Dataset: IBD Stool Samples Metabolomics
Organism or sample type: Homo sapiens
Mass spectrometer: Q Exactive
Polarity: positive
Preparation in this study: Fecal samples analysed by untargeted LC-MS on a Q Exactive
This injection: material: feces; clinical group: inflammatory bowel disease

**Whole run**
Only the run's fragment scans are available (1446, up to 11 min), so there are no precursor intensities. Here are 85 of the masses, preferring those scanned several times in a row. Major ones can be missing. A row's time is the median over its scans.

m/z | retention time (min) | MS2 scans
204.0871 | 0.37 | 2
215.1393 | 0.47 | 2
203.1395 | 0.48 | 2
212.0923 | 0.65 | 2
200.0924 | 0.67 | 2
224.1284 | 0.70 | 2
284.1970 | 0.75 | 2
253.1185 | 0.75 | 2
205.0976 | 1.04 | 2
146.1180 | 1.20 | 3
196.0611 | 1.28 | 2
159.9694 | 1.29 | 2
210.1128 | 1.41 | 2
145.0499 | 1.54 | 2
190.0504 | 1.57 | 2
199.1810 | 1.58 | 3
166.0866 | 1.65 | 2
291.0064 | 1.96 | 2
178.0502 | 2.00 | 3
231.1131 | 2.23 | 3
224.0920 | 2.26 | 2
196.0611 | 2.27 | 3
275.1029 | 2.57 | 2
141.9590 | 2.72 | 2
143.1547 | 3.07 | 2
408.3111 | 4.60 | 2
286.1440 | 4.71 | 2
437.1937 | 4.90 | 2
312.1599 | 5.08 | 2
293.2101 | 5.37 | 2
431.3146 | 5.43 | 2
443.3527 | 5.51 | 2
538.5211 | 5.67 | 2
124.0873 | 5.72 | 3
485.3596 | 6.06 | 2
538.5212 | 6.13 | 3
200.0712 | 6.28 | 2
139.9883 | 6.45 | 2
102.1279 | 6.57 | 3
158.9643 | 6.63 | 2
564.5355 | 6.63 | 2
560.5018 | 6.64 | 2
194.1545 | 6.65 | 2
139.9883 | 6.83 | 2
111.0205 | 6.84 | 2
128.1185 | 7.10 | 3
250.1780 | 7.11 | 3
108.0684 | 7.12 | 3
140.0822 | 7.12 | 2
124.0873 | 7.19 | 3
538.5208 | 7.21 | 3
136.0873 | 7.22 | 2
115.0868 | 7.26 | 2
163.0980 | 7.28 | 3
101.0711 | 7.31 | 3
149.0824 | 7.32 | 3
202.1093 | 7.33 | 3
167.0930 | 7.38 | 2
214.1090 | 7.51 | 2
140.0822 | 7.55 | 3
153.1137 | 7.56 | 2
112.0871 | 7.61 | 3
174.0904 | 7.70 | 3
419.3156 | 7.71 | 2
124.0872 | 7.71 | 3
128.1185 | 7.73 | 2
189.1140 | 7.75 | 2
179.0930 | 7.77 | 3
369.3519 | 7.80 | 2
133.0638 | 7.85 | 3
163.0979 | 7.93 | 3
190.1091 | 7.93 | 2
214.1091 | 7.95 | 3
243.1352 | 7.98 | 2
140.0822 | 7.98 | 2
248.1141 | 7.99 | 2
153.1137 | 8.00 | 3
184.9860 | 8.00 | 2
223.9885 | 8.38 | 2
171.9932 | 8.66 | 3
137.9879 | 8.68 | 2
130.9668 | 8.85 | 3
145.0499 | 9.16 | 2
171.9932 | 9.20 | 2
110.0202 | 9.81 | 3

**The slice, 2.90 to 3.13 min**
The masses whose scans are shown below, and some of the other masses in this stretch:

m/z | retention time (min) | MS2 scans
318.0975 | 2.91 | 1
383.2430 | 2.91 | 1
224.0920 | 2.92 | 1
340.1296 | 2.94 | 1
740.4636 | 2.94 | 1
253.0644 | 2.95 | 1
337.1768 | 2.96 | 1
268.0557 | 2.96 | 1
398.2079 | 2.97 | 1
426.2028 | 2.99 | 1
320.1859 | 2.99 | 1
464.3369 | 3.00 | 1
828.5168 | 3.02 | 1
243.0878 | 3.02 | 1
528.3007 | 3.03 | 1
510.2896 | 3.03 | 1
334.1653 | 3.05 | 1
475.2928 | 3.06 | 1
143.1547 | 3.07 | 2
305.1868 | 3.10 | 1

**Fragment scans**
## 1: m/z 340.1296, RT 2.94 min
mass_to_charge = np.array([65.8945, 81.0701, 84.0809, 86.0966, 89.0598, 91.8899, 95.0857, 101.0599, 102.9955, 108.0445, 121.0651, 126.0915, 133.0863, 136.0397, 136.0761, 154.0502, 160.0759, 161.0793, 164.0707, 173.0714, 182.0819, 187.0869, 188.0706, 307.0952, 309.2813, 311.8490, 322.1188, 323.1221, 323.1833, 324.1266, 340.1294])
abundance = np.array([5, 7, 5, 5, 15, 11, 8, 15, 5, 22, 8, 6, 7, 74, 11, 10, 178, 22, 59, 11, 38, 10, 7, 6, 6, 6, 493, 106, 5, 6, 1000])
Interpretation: Ion C18H18N3O4+, likely [M+H]+ of C18H17N3O4; structure open.
Peak assignments:
  108.0445 = C6H6NO+
  136.0397 = C7H6NO2+
  160.0759 = C10H10NO+ loss of C8H8N2O3
  164.0707 = C9H10NO2+ loss of C9H8N2O2
  182.0819 = C9H12NO3+ loss of C9H6N2O
  322.1188 = C18H16N3O3+ loss of H2O
  340.1294 = C18H18N3O4+ (precursor)

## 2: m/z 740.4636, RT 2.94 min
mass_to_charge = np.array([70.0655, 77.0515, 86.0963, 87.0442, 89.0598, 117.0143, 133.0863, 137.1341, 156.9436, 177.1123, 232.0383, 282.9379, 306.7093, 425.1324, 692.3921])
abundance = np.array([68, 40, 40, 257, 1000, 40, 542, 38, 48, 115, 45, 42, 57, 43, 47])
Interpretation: [M+NH4]+ of C32H66O17, probably HO-PEG16-OH, OCCOCCOCCOCCOCCOCCOCCOCCOCCOCCOCCOCCOCCOCCOCCOCCO. Likely class: Organooxygen compounds.
Chance of each structure for C32H66O17 [M+NH4]+:
  0.81 HO-PEG16-OH, OCCOCCOCCOCCOCCOCCOCCOCCOCCOCCOCCOCCOCCOCCOCCOCCO
  0.19 none of these
Peak assignments:
  87.0442 = C4H7O2+
  89.0598 = C4H9O2+ (*CCOCCO)
  133.0863 = C6H13O3+ (*CCOCCOCCO)
  177.1123 = C8H17O4+ (*CCOCCOCCOCCO)

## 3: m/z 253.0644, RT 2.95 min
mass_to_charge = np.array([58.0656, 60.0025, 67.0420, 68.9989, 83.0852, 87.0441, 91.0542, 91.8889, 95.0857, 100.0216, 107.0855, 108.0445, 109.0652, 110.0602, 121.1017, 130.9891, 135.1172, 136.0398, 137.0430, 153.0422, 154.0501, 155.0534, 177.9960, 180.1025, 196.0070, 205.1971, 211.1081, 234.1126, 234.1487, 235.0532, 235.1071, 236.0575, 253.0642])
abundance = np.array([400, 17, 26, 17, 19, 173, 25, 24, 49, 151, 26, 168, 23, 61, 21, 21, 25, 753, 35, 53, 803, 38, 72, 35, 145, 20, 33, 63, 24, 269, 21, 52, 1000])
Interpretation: Ion C11H13N2O3S+, likely [M+H]+ of C11H12N2O3S; structure open. Likely class: Benzene and substituted derivatives.
Chance of each structure for C11H12N2O3S [M+H]+:
  0.45 4-hydroxy-3-(prop-2-enylcarbamothioylamino)benzoic acid, C=CCNC(=S)Nc1cc(C(=O)O)ccc1O
  0.16 2-hydroxy-5-(prop-2-enylcarbamothioylamino)benzoic acid, C=CCNC(=S)Nc1ccc(O)c(C(=O)O)c1
  0.04 C=CCNC(=S)Nc1cccc(C(=O)O)c1O (in silico)
  0.35 none of these
Peak assignments:
  58.0656 = C3H8N+ loss of C8H5NO3S
  87.0441 = C4H7O2+ loss of C7H6N2OS
  95.0857 = C7H11+ loss of C4H2N2O3S
  100.0216 = C4H6NS+ loss of C7H7NO3
  108.0445 = C6H6NO+ loss of C5H7NO2S
  110.0602 = C6H8NO+ loss of C5H5NO2S
  136.0398 = C7H6NO2+ loss of C4H7NOS
  154.0501 = C7H8NO3+ loss of C4H5NS
  196.0070 = C8H6NO3S+ loss of C3H7N
  235.0532 = C11H11N2O2S+ loss of H2O
  253.0642 = C11H13N2O3S+ (precursor)

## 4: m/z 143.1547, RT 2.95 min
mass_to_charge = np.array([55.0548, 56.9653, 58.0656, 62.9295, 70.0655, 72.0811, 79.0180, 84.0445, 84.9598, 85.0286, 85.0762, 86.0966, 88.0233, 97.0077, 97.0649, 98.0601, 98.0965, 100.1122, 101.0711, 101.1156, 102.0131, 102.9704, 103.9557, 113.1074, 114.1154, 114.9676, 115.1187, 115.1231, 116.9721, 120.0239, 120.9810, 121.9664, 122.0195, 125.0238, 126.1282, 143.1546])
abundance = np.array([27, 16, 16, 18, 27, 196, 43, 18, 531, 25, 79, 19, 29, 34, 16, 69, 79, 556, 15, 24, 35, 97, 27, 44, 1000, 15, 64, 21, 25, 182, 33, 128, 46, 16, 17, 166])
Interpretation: Ion C8H19N2+, likely [M+H]+ of C8H18N2; structure open.
Peak assignments:
  72.0811 = C4H10N+ loss of C4H9N
  85.0762 = C4H9N2+ loss of C4H10
  98.0965 = C6H12N+ loss of C2H7N
  100.1122 = C6H14N+ loss of C2H5N
  113.1074 = C6H13N2+ loss of C2H6
  143.1546 = C8H19N2+ (precursor)

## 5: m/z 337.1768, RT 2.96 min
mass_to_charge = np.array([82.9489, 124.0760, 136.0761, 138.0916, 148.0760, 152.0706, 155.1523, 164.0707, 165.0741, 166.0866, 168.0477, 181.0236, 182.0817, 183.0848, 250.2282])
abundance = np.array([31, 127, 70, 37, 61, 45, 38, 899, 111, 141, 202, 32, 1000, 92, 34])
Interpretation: Ion C17H25N2O5+, likely [M+H]+ of C17H24N2O5; structure open. This scan alone may not settle the call.
Peak assignments:
  124.0760 = C7H10NO+
  136.0761 = C8H10NO+
  148.0760 = C9H10NO+ loss of C8H15NO4
  152.0706 = C8H10NO2+ loss of C9H15NO3
  164.0707 = C9H10NO2+ loss of C8H15NO3
  166.0866 = C9H12NO2+ loss of C8H13NO3
  182.0817 = C9H12NO3+ loss of C8H13NO2

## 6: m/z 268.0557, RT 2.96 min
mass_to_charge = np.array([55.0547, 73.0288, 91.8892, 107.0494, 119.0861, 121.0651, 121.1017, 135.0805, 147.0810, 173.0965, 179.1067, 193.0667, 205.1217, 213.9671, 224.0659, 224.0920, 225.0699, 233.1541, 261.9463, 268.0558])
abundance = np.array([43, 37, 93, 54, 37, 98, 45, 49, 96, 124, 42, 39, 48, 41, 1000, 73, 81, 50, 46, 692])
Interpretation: Mass differences fit CO2 to 224.0659. Candidate ion formulas, none certain: C10H13ClF2NO3+, score 0.27.

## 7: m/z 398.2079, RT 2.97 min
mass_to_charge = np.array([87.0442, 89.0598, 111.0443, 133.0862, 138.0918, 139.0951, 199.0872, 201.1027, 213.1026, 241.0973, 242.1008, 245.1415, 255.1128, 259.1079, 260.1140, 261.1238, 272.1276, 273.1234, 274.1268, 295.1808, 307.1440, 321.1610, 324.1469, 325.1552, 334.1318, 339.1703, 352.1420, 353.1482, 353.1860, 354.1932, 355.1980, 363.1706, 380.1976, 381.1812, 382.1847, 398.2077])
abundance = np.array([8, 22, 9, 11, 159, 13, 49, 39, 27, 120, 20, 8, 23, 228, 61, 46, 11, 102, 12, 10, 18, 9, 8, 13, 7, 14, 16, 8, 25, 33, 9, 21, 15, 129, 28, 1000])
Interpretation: Ion C22H28N3O4+, likely [M+H]+ of C22H27N3O4; structure open. Likely class: Tetrapyrroles and derivatives.
Peak assignments:
  111.0443 = C6H7O2+
  138.0918 = C8H12NO+
  199.0872 = C12H11N2O+ loss of C10H17NO3
  201.1027 = C12H13N2O+ loss of C10H15NO3
  213.1026 = C13H13N2O+ loss of C9H15NO3
  241.0973 = C14H13N2O2+ loss of C8H15NO2
  255.1128 = C15H15N2O2+ loss of C7H13NO2
  259.1079 = C14H15N2O3+ loss of C8H13NO
  261.1238 = C14H17N2O3+ loss of C8H11NO
  273.1234 = C15H17N2O3+ loss of C7H11NO
  295.1808 = C19H23N2O+ loss of C3H5NO3
  307.1440 = C19H19N2O2+ loss of C3H9NO2
  321.1610 = C20H21N2O2+ loss of C2H7NO2
  325.1552 = C19H21N2O3+ loss of C3H7NO
  339.1703 = C20H23N2O3+ loss of C2H5NO
  353.1860 = C21H25N2O3+ loss of CH3NO
  354.1932 = C21H26N2O3+•
  363.1706 = C22H23N2O3+ loss of H2O + NH3
  380.1976 = C22H26N3O3+ loss of H2O
  381.1812 = C22H25N2O4+ loss of NH3
  398.2077 = C22H28N3O4+ (precursor)

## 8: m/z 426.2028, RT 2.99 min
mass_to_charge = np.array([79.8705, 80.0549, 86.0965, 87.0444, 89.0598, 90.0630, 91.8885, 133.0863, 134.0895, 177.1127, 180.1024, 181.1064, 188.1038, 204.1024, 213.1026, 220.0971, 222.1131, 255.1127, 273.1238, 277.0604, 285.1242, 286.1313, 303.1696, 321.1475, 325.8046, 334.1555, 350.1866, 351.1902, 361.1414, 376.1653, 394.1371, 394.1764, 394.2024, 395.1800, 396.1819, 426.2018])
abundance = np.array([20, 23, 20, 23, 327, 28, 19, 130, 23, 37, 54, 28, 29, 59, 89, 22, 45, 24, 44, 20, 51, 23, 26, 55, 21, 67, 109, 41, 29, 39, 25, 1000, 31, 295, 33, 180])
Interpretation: Ion C23H28N3O5+, likely [M+H]+ of C23H27N3O5; structure open. Likely class: Tetrapyrroles and derivatives.
Peak assignments:
  180.1024 = C10H14NO2+
  204.1024 = C12H14NO2+
  213.1026 = C13H13N2O+
  222.1131 = C12H16NO3+
  273.1238 = C15H17N2O3+ loss of C8H11NO2
  285.1242 = C16H17N2O3+ loss of C7H11NO2
  334.1555 = C20H20N3O2+ loss of C3H8O3
  350.1866 = C21H24N3O2+ loss of C2H4O3
  394.1764 = C22H24N3O4+ loss of CH4O
  426.2018 = C23H28N3O5+ (precursor)

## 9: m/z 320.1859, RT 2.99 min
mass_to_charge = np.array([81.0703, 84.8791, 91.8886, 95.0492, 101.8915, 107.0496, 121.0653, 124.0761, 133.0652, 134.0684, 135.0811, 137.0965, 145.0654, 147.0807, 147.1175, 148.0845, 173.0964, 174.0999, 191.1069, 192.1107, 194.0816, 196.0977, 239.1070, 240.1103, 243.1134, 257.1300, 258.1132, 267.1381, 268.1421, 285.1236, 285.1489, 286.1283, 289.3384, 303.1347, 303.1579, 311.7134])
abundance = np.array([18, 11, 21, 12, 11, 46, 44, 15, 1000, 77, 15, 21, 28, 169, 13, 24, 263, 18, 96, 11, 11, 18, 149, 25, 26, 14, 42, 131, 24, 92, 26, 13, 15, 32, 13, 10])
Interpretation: Ion C18H26NO4+, likely [M+NH4]+ of C18H22O4; structure open.
Peak assignments:
  107.0496 = C7H7O+
  121.0653 = C8H9O+ loss of C10H17NO3
  133.0652 = C9H9O+ loss of C9H17NO3
  147.0807 = C10H11O+ loss of C8H15NO3
  173.0964 = C12H13O+ loss of C6H13NO3
  191.1069 = C12H15O2+ loss of C6H11NO2
  239.1070 = C16H15O2+
  258.1132 = C15H16NO3+
  267.1381 = C18H19O2+ loss of 2 H2O + NH3

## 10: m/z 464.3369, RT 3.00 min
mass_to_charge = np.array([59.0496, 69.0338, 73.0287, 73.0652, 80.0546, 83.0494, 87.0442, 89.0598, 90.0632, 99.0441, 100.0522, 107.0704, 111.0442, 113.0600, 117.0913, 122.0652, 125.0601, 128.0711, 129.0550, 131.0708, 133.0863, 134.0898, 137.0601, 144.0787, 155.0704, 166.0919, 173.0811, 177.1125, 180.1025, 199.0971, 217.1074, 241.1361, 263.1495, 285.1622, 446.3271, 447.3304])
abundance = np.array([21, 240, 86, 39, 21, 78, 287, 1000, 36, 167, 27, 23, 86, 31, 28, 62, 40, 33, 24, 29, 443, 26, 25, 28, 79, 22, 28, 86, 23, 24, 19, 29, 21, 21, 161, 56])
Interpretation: Tentative composition C27H46NO5+.
Peak assignments:
  69.0338 = C4H5O+
  73.0287 = C3H5O2+
  83.0494 = C5H7O+
  87.0442 = C4H7O2+
  99.0441 = C5H7O2+
  111.0442 = C6H7O2+
  155.0704 = C8H11O3+
  446.3271 = C27H44NO4+ loss of H2O

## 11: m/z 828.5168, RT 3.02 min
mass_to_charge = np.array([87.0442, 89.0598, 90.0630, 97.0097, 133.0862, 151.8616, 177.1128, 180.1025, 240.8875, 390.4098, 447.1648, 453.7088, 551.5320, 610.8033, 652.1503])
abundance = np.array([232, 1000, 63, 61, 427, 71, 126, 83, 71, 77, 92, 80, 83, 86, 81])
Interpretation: [M+NH4]+ of C36H74O19; best candidate, uncertain: OCCOCCOCCOCCOCCOCCOCCOCCOCCOCCOCCOCCOCCOCCOCCOCCOCCOCCO. Likely class: Organooxygen compounds.
Chance of each structure for C36H74O19 [M+NH4]+:
  0.66 OCCOCCOCCOCCOCCOCCOCCOCCOCCOCCOCCOCCOCCOCCOCCOCCOCCOCCO
  0.34 none of these
Peak assignments:
  87.0442 = C4H7O2+
  89.0598 = C4H9O2+
  133.0862 = C6H13O3+
  177.1128 = C8H17O4+
  180.1025 = C10H14NO2+
  390.4098 = C27H52N+
  447.1648 = C23H27O9+

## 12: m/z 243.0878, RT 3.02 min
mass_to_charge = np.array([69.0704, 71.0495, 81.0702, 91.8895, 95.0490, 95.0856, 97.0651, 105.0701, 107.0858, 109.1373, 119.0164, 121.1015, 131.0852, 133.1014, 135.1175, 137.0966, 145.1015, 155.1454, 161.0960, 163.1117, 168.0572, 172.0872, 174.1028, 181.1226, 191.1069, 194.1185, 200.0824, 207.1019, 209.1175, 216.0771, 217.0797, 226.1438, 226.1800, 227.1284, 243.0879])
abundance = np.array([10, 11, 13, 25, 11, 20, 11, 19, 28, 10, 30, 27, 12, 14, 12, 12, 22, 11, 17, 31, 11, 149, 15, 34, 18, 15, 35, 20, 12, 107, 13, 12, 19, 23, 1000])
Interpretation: [M+H]+ of C12H10N4O2; best candidate, uncertain: lumichrome, Cc1cc2nc3[nH]c(=O)[nH]c(=O)c3nc2cc1C. Likely class: Pteridines and derivatives.
Chance of each structure for C12H10N4O2 [M+H]+:
  0.56 lumichrome, Cc1cc2nc3[nH]c(=O)[nH]c(=O)c3nc2cc1C
  0.44 none of these
Peak assignments:
  71.0495 = C4H7O+ loss of C8H4N4O
  95.0490 = C6H7O+ loss of C6H4N4O
  105.0701 = C8H9+ loss of C4H2N4O2
  131.0852 = C10H11+ loss of C2N4O2
  161.0960 = C9H11N3+•
  172.0872 = C10H10N3+ loss of C2HNO2
  200.0824 = C11H10N3O+ loss of HNCO
  216.0771 = C11H10N3O2+ loss of HCN
  243.0879 = C12H11N4O2+ (precursor)

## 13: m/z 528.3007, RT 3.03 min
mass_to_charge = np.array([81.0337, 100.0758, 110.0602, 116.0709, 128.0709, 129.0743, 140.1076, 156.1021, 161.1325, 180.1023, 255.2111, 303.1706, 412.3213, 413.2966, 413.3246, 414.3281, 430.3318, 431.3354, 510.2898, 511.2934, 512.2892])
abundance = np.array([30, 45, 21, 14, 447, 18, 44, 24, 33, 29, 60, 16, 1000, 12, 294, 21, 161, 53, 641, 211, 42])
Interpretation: Ion C27H46NO7S+, likely [M+H]+ of C27H45NO7S; structure open.

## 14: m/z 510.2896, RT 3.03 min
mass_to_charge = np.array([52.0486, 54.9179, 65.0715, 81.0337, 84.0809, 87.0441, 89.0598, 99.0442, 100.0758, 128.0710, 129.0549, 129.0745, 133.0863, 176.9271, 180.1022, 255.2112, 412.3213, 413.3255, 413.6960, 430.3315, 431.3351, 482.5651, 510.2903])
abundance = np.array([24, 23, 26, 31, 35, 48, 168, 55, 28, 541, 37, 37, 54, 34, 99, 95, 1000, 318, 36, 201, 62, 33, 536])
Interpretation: Appears at about the same time as scan 13, and together they fit one molecule, C27H45NO7S, as [M+H]+ there and [M+H-H2O]+ here. The ion is then C27H44NO6S+.
Peak assignments:
  87.0441 = C4H7O2+
  99.0442 = C5H7O2+
  128.0710 = C6H10NO2+
  180.1022 = C10H14NO2+
  255.2112 = C19H27+
  412.3213 = C27H42NO2+ loss of H2O4S
  430.3315 = C27H44NO3+ loss of SO3
  510.2903 = C27H44NO6S+ (precursor)

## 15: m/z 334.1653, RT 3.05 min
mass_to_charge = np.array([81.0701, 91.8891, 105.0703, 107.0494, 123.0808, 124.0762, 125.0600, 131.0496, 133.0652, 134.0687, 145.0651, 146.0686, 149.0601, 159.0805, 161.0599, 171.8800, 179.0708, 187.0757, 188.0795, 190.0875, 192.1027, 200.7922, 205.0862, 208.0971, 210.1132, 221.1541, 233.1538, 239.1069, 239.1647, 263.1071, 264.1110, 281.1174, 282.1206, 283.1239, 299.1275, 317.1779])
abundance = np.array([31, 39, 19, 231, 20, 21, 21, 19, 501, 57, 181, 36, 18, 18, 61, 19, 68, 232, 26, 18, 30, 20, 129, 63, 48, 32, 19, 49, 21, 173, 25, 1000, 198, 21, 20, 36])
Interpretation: Ion C18H24NO5+, likely [M+NH4]+ of C18H20O5; structure open.
Peak assignments:
  107.0494 = C7H7O+
  133.0652 = C9H9O+
  145.0651 = C10H9O+ loss of C8H15NO4
  161.0599 = C10H9O2+ loss of C8H15NO3
  179.0708 = C10H11O3+ loss of C8H13NO2
  187.0757 = C12H11O2+ loss of C6H13NO3
  205.0862 = C12H13O3+ loss of C6H11NO2
  208.0971 = C11H14NO3+ loss of C7H10O2
  210.1132 = C11H16NO3+ loss of C7H8O2
  239.1069 = C16H15O2+
  263.1071 = C18H15O2+
  281.1174 = C18H17O3+ loss of 2 H2O + NH3

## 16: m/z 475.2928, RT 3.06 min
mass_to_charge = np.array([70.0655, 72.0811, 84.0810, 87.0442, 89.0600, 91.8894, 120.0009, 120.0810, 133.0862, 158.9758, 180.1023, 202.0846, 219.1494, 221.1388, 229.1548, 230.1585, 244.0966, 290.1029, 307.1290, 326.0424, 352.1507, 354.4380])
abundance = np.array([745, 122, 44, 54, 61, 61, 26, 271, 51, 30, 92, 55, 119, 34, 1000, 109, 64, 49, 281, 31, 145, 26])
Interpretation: Ion C25H39N4O5+, likely [M+H]+ of C25H38N4O5; structure open. Likely class: Polypeptides.
Chance of each structure for C25H38N4O5 [M+H]+:
  0.08 CCC(C)C(NC(=O)C1CCCN1C(=O)C(Cc1ccccc1)NC(=O)C(N)C(C)C)C(=O)O (in silico)
  0.07 CC(C)CC(NC(=O)C1CCCN1C(=O)C(Cc1ccccc1)NC(=O)C(N)C(C)C)C(=O)O (in silico)
  0.85 none of these
Peak assignments:
  70.0655 = C4H8N+
  72.0811 = C4H10N+
  84.0810 = C5H10N+
  87.0442 = C4H7O2+
  120.0810 = C8H10N+
  180.1023 = C10H14NO2+
  219.1494 = C13H19N2O+
  229.1548 = C11H21N2O3+
  244.0966 = C14H14NO3+
  290.1029 = C15H16NO5+ loss of C10H23N3
  307.1290 = C15H19N2O5+ loss of C10H20N2

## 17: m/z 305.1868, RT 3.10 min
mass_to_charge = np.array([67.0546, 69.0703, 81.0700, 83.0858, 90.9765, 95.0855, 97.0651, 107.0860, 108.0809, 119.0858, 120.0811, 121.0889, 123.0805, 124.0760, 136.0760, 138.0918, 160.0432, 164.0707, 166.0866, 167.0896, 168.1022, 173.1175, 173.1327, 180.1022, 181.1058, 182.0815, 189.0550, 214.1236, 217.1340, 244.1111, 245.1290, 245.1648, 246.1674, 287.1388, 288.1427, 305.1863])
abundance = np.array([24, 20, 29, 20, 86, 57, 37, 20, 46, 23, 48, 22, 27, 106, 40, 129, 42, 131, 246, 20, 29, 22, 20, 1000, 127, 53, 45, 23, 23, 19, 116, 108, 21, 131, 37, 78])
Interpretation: Composition C17H25N2O3+; not identified further.
Peak assignments:
  95.0855 = C7H11+
  108.0809 = C7H10N+ loss of C10H15NO3
  120.0811 = C8H10N+ loss of C9H15NO3
  124.0760 = C7H10NO+ loss of C10H15NO2
  136.0760 = C8H10NO+ loss of C9H15NO2
  138.0918 = C8H12NO+ loss of C9H13NO2
  164.0707 = C9H10NO2+ loss of C8H15NO
  166.0866 = C9H12NO2+ loss of C8H13NO
  180.1022 = C10H14NO2+ loss of C7H11NO
  182.0815 = C9H12NO3+ loss of C8H13N
  189.0550 = C11H9O3+ loss of C6H16N2
  245.1290 = C14H17N2O2+ loss of C3H8O
  245.1648 = C15H21N2O+ loss of C2H4O2
  305.1863 = C17H25N2O3+ (precursor)

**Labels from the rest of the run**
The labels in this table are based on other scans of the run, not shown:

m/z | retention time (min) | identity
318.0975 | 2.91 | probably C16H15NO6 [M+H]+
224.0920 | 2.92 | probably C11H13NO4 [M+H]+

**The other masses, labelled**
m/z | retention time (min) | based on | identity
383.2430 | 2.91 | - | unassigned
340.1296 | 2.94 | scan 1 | probably C18H17N3O4 [M+H]+
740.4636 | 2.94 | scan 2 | likely HO-PEG16-OH, C32H66O17 [M+NH4]+, usually a lab contaminant
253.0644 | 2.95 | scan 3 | probably C11H12N2O3S [M+H]+
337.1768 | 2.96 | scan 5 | probably C17H24N2O5 [M+H]+
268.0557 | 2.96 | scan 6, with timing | probably [M+2Na-H]+ of the molecule that gives 224.0920 (C11H13NO4)
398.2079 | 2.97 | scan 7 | probably C22H27N3O4 [M+H]+
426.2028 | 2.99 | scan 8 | probably C23H27N3O5 [M+H]+
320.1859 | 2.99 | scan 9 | probably C18H22O4 [M+NH4]+
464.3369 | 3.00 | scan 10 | tentatively C27H46NO5+
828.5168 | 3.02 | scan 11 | tentatively OCCOCCOCCOCCOCCOCCOCCOCCOCCOCCOCCOCCOCCOCCOCCOCCOCCOCCO, C36H74O19 [M+NH4]+, usually a lab contaminant
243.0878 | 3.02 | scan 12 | tentatively lumichrome, C12H10N4O2 [M+H]+
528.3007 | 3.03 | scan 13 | probably C27H45NO7S [M+H]+
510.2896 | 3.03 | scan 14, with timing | probably [M+H-H2O]+ of the molecule that gives 528.3007 (C27H45NO7S)
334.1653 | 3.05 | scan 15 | probably C18H20O5 [M+NH4]+
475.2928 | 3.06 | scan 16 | probably C25H38N4O5 [M+H]+
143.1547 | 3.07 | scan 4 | probably C8H18N2 [M+H]+
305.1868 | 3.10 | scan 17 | C17H25N2O3+

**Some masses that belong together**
- At 2.92 min, 2 masses probably come from one molecule, C11H13NO4: 224.0920 [M+H]+ and 268.0557 [M+2Na-H]+.
- At 3.03 min, 2 masses probably come from one molecule, C27H45NO7S: 528.3007 [M+H]+ and 510.2896 [M+H-H2O]+.